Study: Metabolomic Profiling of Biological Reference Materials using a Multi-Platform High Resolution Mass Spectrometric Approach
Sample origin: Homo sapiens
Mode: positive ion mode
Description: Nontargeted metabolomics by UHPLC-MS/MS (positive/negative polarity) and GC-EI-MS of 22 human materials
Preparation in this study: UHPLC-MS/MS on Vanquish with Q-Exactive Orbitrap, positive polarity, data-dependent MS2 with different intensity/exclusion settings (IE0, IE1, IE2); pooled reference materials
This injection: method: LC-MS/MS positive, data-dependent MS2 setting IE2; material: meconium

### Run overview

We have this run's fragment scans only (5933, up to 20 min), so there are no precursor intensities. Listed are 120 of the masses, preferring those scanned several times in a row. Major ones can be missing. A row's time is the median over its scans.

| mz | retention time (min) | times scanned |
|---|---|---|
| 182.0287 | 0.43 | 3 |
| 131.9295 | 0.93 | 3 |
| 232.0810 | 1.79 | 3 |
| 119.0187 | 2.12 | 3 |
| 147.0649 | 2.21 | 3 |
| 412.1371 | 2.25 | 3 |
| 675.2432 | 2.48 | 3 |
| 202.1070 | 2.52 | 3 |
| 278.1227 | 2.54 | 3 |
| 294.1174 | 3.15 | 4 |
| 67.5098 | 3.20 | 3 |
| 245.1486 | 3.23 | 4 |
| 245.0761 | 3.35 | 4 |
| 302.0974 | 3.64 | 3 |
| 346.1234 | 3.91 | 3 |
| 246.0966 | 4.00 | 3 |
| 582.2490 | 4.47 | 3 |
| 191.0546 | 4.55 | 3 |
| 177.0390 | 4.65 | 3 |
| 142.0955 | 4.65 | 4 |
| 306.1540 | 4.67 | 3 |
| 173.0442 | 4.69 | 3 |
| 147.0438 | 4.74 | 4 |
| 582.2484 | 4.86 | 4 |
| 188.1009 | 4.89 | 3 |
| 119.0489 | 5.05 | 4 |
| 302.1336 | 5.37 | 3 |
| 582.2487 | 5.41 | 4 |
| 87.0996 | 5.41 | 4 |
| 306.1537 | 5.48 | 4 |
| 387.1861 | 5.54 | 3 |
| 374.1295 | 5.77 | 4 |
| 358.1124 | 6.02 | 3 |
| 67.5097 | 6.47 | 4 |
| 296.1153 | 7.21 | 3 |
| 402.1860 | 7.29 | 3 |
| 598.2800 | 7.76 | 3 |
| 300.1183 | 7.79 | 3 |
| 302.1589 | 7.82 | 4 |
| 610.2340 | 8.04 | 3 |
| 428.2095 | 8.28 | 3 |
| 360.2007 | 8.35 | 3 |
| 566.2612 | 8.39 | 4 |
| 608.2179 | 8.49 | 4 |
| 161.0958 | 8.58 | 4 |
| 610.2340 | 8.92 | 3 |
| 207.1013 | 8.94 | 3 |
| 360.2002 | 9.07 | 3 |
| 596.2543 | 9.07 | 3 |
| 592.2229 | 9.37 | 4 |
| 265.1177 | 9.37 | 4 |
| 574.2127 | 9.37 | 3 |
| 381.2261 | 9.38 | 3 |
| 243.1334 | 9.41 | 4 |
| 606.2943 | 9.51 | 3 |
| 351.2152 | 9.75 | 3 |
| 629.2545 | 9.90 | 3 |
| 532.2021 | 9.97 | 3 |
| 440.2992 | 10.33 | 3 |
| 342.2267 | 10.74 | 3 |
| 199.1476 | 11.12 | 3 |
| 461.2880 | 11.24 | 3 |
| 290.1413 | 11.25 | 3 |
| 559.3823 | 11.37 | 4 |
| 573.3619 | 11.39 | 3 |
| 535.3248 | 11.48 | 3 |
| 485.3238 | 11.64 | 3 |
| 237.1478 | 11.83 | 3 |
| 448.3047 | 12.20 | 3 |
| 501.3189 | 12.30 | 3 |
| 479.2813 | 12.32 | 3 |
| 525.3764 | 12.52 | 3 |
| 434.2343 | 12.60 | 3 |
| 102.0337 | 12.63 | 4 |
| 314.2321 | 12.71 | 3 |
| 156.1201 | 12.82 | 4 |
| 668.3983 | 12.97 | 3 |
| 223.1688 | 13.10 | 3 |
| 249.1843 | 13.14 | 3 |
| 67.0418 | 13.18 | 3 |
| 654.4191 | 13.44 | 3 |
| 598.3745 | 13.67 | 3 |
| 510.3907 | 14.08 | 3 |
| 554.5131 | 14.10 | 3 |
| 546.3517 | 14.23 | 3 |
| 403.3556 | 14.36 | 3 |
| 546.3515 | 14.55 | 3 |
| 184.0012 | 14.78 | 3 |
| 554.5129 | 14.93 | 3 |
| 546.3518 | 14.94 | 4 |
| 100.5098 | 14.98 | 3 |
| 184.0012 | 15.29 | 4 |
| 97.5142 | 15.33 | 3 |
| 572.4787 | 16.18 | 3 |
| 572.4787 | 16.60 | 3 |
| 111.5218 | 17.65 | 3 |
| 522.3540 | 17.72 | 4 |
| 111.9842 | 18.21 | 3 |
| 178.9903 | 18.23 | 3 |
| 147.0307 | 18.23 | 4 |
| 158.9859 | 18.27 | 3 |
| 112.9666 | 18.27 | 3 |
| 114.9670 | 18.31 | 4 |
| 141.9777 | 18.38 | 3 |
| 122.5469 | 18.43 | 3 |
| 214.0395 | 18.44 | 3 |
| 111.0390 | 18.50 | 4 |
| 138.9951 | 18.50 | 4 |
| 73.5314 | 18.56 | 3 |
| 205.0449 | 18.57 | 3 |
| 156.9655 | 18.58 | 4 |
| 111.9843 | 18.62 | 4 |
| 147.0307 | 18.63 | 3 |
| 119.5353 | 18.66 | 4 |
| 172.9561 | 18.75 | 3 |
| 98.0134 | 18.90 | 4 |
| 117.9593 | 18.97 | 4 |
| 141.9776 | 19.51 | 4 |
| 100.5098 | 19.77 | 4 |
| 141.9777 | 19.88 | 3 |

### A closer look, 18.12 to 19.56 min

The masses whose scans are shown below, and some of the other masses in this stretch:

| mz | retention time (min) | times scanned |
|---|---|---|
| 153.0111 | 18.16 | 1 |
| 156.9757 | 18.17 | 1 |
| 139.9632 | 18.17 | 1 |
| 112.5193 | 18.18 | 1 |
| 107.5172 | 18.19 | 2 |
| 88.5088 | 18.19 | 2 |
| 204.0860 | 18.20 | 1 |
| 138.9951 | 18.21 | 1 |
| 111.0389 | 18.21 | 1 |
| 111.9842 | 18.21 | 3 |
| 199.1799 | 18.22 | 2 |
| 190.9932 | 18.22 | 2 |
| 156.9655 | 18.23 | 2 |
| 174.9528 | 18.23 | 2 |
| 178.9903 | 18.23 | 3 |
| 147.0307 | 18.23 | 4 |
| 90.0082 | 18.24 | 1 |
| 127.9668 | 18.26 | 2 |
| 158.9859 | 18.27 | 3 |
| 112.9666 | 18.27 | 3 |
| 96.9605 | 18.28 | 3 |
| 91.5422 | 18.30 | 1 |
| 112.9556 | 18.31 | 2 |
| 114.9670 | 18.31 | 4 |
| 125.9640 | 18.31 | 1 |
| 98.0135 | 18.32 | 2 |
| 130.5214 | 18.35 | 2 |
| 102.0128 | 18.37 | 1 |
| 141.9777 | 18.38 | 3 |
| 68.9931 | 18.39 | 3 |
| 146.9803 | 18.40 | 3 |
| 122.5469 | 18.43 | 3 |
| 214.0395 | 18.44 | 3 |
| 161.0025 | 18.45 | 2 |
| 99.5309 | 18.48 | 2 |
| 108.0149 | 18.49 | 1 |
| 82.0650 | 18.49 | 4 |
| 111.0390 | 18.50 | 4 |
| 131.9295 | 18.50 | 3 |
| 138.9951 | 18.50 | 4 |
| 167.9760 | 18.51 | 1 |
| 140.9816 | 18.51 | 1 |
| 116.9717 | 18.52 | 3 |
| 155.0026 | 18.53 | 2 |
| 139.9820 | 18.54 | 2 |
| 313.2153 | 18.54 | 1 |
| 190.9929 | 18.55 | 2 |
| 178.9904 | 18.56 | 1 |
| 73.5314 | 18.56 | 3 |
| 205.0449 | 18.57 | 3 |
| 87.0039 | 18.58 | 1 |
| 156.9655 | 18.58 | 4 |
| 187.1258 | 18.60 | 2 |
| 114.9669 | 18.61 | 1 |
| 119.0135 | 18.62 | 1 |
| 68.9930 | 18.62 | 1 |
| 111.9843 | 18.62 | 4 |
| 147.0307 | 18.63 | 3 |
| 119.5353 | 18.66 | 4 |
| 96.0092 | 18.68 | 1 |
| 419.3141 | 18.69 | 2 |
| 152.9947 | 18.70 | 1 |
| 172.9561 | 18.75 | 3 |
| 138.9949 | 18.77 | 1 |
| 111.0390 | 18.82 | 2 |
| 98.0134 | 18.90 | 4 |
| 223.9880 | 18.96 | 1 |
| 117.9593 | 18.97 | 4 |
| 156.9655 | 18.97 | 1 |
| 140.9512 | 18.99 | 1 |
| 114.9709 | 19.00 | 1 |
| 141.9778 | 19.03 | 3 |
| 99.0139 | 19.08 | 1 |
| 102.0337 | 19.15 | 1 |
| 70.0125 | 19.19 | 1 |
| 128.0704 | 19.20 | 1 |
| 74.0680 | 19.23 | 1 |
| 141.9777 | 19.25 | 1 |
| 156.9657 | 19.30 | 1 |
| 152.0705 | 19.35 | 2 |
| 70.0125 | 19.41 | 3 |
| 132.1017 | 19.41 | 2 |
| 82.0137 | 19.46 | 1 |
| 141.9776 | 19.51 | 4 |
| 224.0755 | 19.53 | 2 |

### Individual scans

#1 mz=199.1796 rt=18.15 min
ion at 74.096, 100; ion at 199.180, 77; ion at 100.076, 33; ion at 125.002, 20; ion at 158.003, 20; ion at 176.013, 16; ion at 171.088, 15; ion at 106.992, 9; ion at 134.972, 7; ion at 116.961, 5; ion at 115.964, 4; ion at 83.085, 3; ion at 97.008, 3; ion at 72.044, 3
Best ion formula, uncertain: C11H23N2O+.
Assigned peaks:
- 74.096 C4H12N+
- 100.076 C5H10NO+ loss of C6H13N
- 199.180 C11H23N2O+ (precursor)
Ranked candidates for C11H22N2O [M+H]+:
- 3-cyclohexyl-1,1-diethylurea, CCN(CC)C(=O)NC1CCCCC1 38%
- something else 62%

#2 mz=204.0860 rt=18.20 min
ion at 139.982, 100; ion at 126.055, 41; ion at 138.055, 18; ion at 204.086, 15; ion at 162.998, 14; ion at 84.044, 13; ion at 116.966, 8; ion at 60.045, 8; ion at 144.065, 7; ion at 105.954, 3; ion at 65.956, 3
Ion formula C8H14NO5+; adduct and structure open. Some main peaks are unassigned, so the spectrum may be mixed.

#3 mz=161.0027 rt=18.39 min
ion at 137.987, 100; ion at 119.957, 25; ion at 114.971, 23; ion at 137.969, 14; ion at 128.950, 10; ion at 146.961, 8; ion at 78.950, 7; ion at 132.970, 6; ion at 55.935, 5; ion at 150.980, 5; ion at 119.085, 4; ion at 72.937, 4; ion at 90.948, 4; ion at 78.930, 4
Reads as inorganic or metal-containing ion.

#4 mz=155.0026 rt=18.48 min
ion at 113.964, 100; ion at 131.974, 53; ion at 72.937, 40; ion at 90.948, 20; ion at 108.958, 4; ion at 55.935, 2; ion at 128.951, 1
Reads as inorganic or metal-containing ion.

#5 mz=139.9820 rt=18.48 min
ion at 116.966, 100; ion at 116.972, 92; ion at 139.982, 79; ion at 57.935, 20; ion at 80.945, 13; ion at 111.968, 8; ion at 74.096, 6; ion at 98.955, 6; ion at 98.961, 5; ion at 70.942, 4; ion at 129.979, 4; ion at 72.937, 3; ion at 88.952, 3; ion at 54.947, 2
Reads as inorganic or metal-containing ion.

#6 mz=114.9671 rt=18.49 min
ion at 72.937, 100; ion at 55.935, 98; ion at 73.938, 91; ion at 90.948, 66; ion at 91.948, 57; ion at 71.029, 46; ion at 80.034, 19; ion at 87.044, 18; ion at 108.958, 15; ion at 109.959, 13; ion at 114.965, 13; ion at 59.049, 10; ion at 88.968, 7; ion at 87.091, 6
Reads as inorganic or metal-containing ion.

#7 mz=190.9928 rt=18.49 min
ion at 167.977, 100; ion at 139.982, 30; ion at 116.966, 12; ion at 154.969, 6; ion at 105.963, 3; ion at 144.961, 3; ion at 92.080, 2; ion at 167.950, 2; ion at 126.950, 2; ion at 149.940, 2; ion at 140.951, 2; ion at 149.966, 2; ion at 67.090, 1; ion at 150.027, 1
Reads as inorganic or metal-containing ion.

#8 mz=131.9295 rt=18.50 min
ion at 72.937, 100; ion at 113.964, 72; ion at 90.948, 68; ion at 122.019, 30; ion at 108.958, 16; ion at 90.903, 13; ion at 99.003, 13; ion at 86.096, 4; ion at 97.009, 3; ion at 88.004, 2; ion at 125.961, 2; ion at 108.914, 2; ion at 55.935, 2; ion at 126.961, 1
Reads as inorganic or metal-containing ion.

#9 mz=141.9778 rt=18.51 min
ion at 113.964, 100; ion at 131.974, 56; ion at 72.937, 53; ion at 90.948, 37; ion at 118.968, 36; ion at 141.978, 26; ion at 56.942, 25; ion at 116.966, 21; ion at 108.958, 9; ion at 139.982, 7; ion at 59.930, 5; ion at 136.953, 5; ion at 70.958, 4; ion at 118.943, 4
Reads as inorganic or metal-containing ion.

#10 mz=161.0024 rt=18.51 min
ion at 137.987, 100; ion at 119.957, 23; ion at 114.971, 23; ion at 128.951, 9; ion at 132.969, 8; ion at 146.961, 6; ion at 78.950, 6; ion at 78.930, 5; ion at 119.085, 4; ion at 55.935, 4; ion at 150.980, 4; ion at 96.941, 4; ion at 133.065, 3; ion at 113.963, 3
Reads as inorganic or metal-containing ion.

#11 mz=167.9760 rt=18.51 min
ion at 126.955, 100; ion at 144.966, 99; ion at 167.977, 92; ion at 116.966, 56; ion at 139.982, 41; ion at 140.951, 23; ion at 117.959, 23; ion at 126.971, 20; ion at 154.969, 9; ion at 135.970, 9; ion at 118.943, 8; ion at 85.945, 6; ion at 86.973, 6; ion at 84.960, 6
Reads as inorganic or metal-containing ion.

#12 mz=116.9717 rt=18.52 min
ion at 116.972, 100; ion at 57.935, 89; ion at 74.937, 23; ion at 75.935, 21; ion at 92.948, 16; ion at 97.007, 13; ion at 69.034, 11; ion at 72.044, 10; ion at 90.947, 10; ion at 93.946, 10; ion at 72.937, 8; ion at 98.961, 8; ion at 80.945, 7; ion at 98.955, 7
Reads as inorganic or metal-containing ion.

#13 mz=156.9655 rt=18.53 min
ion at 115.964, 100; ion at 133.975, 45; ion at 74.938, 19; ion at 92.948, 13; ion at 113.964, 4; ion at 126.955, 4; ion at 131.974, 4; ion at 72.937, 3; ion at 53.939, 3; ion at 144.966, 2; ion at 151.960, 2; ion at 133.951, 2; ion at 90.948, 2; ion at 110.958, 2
Reads as inorganic or metal-containing ion.

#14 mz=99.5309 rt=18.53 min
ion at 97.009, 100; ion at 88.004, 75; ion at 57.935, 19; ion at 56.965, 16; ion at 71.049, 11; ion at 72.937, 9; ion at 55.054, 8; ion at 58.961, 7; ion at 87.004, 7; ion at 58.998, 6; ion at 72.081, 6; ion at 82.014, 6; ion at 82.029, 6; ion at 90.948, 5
Unassigned.

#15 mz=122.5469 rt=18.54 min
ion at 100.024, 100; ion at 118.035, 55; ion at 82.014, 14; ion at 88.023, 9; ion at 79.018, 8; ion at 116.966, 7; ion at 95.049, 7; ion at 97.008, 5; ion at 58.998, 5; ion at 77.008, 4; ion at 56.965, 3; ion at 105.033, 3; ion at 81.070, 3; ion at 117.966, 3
Not annotated.

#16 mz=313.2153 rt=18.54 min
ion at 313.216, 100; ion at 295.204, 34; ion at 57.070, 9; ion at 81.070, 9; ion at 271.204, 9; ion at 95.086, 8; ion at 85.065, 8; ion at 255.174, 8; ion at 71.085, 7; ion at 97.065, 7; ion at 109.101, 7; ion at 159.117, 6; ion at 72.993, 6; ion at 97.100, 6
[M+H]+ of C21H28O2, probably dydrogesterone, CC(=O)C1CCC2C3C=CC4=CC(=O)CCC4(C)C3CCC12C. Likely class: Steroids and steroid derivatives.
Assigned peaks:
- 57.070 C4H9+
- 71.085 C5H11+
- 81.070 C6H9+
- 85.065 C5H9O+
- 95.086 C7H11+
- 97.065 C6H9O+
- 97.100 C7H13+
- 109.101 C8H13+
- 159.117 C12H15+
- 255.174 C18H23O+ loss of C3H6O
- 271.204 C19H27O+ loss of C2H2O
- 295.204 C21H27O+ loss of H2O
- 313.216 C21H29O2+ (precursor)
Ranked candidates:
- dydrogesterone, CC(=O)C1CCC2C3C=CC4=CC(=O)CCC4(C)C3CCC12C as [M+H]+ 80%
- 6beta-hydroxyprogesterone, CC(=O)C1CCC2C3CC(O)C4=CC(=O)CCC4(C)C3CCC12C as [M+H-H2O]+ 5%
- something else 15%

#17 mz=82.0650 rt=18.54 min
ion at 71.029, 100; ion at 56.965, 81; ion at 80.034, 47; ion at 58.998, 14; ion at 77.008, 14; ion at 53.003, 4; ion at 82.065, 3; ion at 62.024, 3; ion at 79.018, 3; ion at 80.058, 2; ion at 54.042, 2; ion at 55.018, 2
Ion formula C5H8N+; adduct and structure open. Another ion of the same compound would help confirm this. Some main peaks are unassigned, so the spectrum may be mixed.

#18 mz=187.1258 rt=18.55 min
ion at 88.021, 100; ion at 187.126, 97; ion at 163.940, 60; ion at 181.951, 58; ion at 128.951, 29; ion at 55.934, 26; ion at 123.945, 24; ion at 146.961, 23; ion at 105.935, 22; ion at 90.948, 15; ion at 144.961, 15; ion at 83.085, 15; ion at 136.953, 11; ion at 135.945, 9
Ion formula C9H19N2S+; adduct and structure open. This scan alone may not settle the call. Some main peaks are unassigned, so the spectrum may be mixed.

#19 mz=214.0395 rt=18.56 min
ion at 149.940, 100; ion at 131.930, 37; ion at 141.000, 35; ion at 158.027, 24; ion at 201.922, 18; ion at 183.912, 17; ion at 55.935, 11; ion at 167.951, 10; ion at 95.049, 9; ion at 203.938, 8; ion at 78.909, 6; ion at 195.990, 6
Reads as inorganic or metal-containing ion.

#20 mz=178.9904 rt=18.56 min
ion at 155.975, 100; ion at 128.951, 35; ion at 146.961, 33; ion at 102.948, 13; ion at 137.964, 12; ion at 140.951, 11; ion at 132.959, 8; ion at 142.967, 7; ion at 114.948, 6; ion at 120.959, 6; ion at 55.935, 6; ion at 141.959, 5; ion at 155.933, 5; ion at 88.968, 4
Reads as inorganic or metal-containing ion.

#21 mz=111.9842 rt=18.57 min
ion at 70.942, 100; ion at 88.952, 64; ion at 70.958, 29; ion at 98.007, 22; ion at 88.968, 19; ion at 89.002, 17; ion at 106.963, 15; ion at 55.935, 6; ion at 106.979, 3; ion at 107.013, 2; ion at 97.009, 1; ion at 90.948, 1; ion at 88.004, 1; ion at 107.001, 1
Reads as inorganic or metal-containing ion.

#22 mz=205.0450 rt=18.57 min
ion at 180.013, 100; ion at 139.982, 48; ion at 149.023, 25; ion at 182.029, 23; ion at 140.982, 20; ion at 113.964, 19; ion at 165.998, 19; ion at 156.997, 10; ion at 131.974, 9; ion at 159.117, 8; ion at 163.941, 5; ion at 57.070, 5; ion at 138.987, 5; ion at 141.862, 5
Unassigned.

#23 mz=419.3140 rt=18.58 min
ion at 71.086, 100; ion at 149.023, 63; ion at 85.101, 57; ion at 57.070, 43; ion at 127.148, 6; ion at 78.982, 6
Likely formula C26H42O4 ([M+H]+, ion C26H43O4+). Likely class: Benzene and substituted derivatives.
Assigned peaks:
- 57.070 C4H9+
- 71.086 C5H11+
- 85.101 C6H13+
- 127.148 C9H19+
- 149.023 C8H5O3+

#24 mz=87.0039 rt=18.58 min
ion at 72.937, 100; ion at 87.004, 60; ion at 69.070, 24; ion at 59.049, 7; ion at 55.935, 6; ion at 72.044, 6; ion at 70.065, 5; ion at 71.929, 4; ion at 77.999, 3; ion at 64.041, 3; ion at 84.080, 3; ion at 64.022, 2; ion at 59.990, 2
Unassigned.

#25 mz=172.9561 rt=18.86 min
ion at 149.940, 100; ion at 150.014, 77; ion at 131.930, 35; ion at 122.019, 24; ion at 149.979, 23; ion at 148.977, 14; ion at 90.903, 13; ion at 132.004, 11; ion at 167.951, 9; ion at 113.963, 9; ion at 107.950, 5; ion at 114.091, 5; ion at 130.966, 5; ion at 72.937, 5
Reads as inorganic or metal-containing ion.

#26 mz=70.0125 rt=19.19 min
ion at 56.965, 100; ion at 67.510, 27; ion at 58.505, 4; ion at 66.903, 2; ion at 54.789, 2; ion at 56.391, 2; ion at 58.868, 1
Reads as inorganic or metal-containing ion. This scan alone may not settle the call.

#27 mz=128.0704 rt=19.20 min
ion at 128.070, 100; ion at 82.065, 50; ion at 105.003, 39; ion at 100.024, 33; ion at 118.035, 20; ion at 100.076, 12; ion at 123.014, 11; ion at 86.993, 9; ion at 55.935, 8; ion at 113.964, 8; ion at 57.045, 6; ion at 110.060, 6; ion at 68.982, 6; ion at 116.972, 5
Ion formula C6H10NO2+; adduct and structure open.

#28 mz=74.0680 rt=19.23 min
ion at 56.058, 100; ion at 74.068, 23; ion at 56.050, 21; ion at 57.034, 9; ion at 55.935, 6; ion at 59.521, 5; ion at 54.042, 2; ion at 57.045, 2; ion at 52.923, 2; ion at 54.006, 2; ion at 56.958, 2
Ion formula C4H9O+; adduct and structure open. The selected precursor is its M+1 isotope peak.

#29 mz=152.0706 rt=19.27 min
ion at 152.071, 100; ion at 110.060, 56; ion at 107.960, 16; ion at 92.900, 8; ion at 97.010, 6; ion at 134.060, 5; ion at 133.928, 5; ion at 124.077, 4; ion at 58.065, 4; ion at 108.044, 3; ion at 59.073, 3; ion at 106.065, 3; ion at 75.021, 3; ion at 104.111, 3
Likely Acetaminophen, CC(=O)Nc1ccc(O)cc1 or a close isomer (C8H9NO2, [M+H]+).
Assigned peaks:
- 106.065 C7H8N+ loss of CH2O2
- 108.044 C6H6NO+ loss of C2H4O
- 110.060 C6H8NO+ loss of C2H2O
- 134.060 C8H8NO+ loss of H2O
- 152.071 C8H10NO2+ (precursor)
Ranked candidates for C8H9NO2 [M+H]+:
- Acetaminophen, CC(=O)Nc1ccc(O)cc1 43%
- something else 57%

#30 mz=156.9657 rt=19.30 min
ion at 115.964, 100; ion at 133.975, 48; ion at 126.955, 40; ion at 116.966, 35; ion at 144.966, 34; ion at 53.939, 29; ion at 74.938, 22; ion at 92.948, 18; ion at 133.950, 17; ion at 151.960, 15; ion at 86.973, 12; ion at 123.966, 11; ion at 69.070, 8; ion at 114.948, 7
Reads as inorganic or metal-containing ion.

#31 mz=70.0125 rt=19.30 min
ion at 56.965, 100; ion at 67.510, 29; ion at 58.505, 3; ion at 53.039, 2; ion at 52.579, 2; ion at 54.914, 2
Reads as inorganic or metal-containing ion. This scan alone may not settle the call.

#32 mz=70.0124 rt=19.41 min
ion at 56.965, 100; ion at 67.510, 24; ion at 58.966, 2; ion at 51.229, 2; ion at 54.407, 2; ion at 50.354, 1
Reads as inorganic or metal-containing ion. This scan alone may not settle the call.

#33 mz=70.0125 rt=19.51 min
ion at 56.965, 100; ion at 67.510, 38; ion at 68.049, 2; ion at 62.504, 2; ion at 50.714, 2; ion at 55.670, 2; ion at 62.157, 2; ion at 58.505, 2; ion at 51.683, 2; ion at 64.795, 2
Reads as inorganic or metal-containing ion. This scan alone may not settle the call.

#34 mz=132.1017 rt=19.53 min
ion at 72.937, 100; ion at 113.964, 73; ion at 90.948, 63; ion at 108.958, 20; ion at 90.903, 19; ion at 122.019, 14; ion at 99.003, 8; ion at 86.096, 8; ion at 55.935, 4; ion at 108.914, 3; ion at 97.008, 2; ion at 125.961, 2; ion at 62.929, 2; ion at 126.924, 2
Ion formula C6H14NO2+; adduct and structure open. Some main peaks are unassigned, so the spectrum may be mixed.

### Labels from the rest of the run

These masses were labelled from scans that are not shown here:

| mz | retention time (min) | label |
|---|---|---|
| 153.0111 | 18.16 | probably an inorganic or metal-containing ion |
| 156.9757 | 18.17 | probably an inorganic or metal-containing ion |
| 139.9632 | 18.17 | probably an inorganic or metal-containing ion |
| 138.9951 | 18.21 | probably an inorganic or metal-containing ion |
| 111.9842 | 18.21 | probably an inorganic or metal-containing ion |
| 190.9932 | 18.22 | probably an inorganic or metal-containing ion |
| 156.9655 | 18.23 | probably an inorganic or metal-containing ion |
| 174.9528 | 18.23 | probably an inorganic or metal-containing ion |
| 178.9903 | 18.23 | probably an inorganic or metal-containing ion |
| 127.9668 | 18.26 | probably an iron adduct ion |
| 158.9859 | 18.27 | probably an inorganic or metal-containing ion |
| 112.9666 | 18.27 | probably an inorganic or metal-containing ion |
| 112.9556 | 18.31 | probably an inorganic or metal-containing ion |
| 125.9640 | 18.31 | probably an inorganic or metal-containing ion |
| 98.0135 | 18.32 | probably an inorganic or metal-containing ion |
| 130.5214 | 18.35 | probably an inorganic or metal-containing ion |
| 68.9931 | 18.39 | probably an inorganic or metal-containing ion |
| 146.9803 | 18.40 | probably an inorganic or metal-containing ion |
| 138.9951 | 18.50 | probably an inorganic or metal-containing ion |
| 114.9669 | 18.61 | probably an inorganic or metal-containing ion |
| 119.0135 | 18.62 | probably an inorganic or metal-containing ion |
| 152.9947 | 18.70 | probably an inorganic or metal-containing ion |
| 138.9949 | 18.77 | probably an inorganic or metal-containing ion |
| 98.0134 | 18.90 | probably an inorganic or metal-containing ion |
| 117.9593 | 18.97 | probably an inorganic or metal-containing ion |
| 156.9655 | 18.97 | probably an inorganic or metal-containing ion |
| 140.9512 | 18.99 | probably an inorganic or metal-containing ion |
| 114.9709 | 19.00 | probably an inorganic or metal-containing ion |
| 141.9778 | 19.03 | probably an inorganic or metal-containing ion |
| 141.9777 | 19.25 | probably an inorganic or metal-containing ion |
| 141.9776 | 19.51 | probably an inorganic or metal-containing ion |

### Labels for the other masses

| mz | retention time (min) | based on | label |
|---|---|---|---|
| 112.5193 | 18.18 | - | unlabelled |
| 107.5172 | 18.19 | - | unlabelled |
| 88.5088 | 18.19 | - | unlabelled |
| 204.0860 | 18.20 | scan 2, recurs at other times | probably C8H14NO5+ (the spectrum may be mixed) (perhaps background, or a peak's tail) |
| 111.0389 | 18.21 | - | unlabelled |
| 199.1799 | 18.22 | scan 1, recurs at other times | tentatively C11H23N2O+ (perhaps background, or a peak's tail) |
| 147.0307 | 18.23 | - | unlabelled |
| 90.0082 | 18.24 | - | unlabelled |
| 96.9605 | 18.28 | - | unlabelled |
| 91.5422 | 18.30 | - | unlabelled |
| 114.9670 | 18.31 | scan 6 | probably an inorganic or metal-containing ion |
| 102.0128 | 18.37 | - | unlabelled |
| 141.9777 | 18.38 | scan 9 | probably an inorganic or metal-containing ion |
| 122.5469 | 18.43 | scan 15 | unlabelled |
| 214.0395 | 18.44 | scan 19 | probably an inorganic or metal-containing ion |
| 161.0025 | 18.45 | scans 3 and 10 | probably an inorganic or metal-containing ion |
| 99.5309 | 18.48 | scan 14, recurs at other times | unlabelled (perhaps background, or a peak's tail) |
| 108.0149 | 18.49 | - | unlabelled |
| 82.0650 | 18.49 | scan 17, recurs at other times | probably C5H8N+ (the spectrum may be mixed) (perhaps background, or a peak's tail) |
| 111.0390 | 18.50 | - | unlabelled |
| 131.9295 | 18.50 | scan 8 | probably an inorganic or metal-containing ion |
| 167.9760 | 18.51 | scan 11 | probably an inorganic or metal-containing ion |
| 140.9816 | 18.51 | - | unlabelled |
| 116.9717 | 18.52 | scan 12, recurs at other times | probably an inorganic or metal-containing ion (perhaps background, or a peak's tail) |
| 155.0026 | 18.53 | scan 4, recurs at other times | probably an inorganic or metal-containing ion (perhaps background, or a peak's tail) |
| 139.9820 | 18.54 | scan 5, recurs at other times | probably an inorganic or metal-containing ion (perhaps background, or a peak's tail) |
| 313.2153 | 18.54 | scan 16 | likely dydrogesterone, C21H28O2 [M+H]+ |
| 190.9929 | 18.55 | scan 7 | probably an inorganic or metal-containing ion |
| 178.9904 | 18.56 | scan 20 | probably an inorganic or metal-containing ion |
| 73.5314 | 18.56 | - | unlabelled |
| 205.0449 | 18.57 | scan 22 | unlabelled |
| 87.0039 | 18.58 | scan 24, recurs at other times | unlabelled (perhaps background, or a peak's tail) |
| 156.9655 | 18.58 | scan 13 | probably an inorganic or metal-containing ion |
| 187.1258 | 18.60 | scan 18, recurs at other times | probably C9H19N2S+ (the spectrum may be mixed) (perhaps background, or a peak's tail) |
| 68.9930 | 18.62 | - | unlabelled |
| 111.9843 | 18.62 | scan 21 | probably an inorganic or metal-containing ion |
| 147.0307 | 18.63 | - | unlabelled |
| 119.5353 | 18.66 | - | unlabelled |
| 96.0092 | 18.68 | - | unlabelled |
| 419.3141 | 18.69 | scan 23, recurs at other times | probably C26H42O4 [M+H]+ (perhaps background, or a peak's tail) |
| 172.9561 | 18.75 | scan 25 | probably an inorganic or metal-containing ion |
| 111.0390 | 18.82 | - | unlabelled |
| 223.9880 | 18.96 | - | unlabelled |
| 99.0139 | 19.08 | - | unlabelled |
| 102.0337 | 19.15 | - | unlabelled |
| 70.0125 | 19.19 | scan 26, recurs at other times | probably an inorganic or metal-containing ion (perhaps background, or a peak's tail) |
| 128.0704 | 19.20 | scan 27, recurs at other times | probably C6H10NO2+ (perhaps background, or a peak's tail) |
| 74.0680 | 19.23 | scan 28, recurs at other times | perhaps an isotope peak of C4H9O+ (perhaps background, or a peak's tail) |
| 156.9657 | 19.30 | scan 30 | probably an inorganic or metal-containing ion |
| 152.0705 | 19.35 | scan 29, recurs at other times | likely Acetaminophen or an isomer, C8H9NO2 [M+H]+ (perhaps background, or a peak's tail) |
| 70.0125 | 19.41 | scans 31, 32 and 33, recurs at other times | probably an inorganic or metal-containing ion (perhaps background, or a peak's tail) |
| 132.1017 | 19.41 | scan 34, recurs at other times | probably C6H14NO2+ (the spectrum may be mixed) (perhaps background, or a peak's tail) |
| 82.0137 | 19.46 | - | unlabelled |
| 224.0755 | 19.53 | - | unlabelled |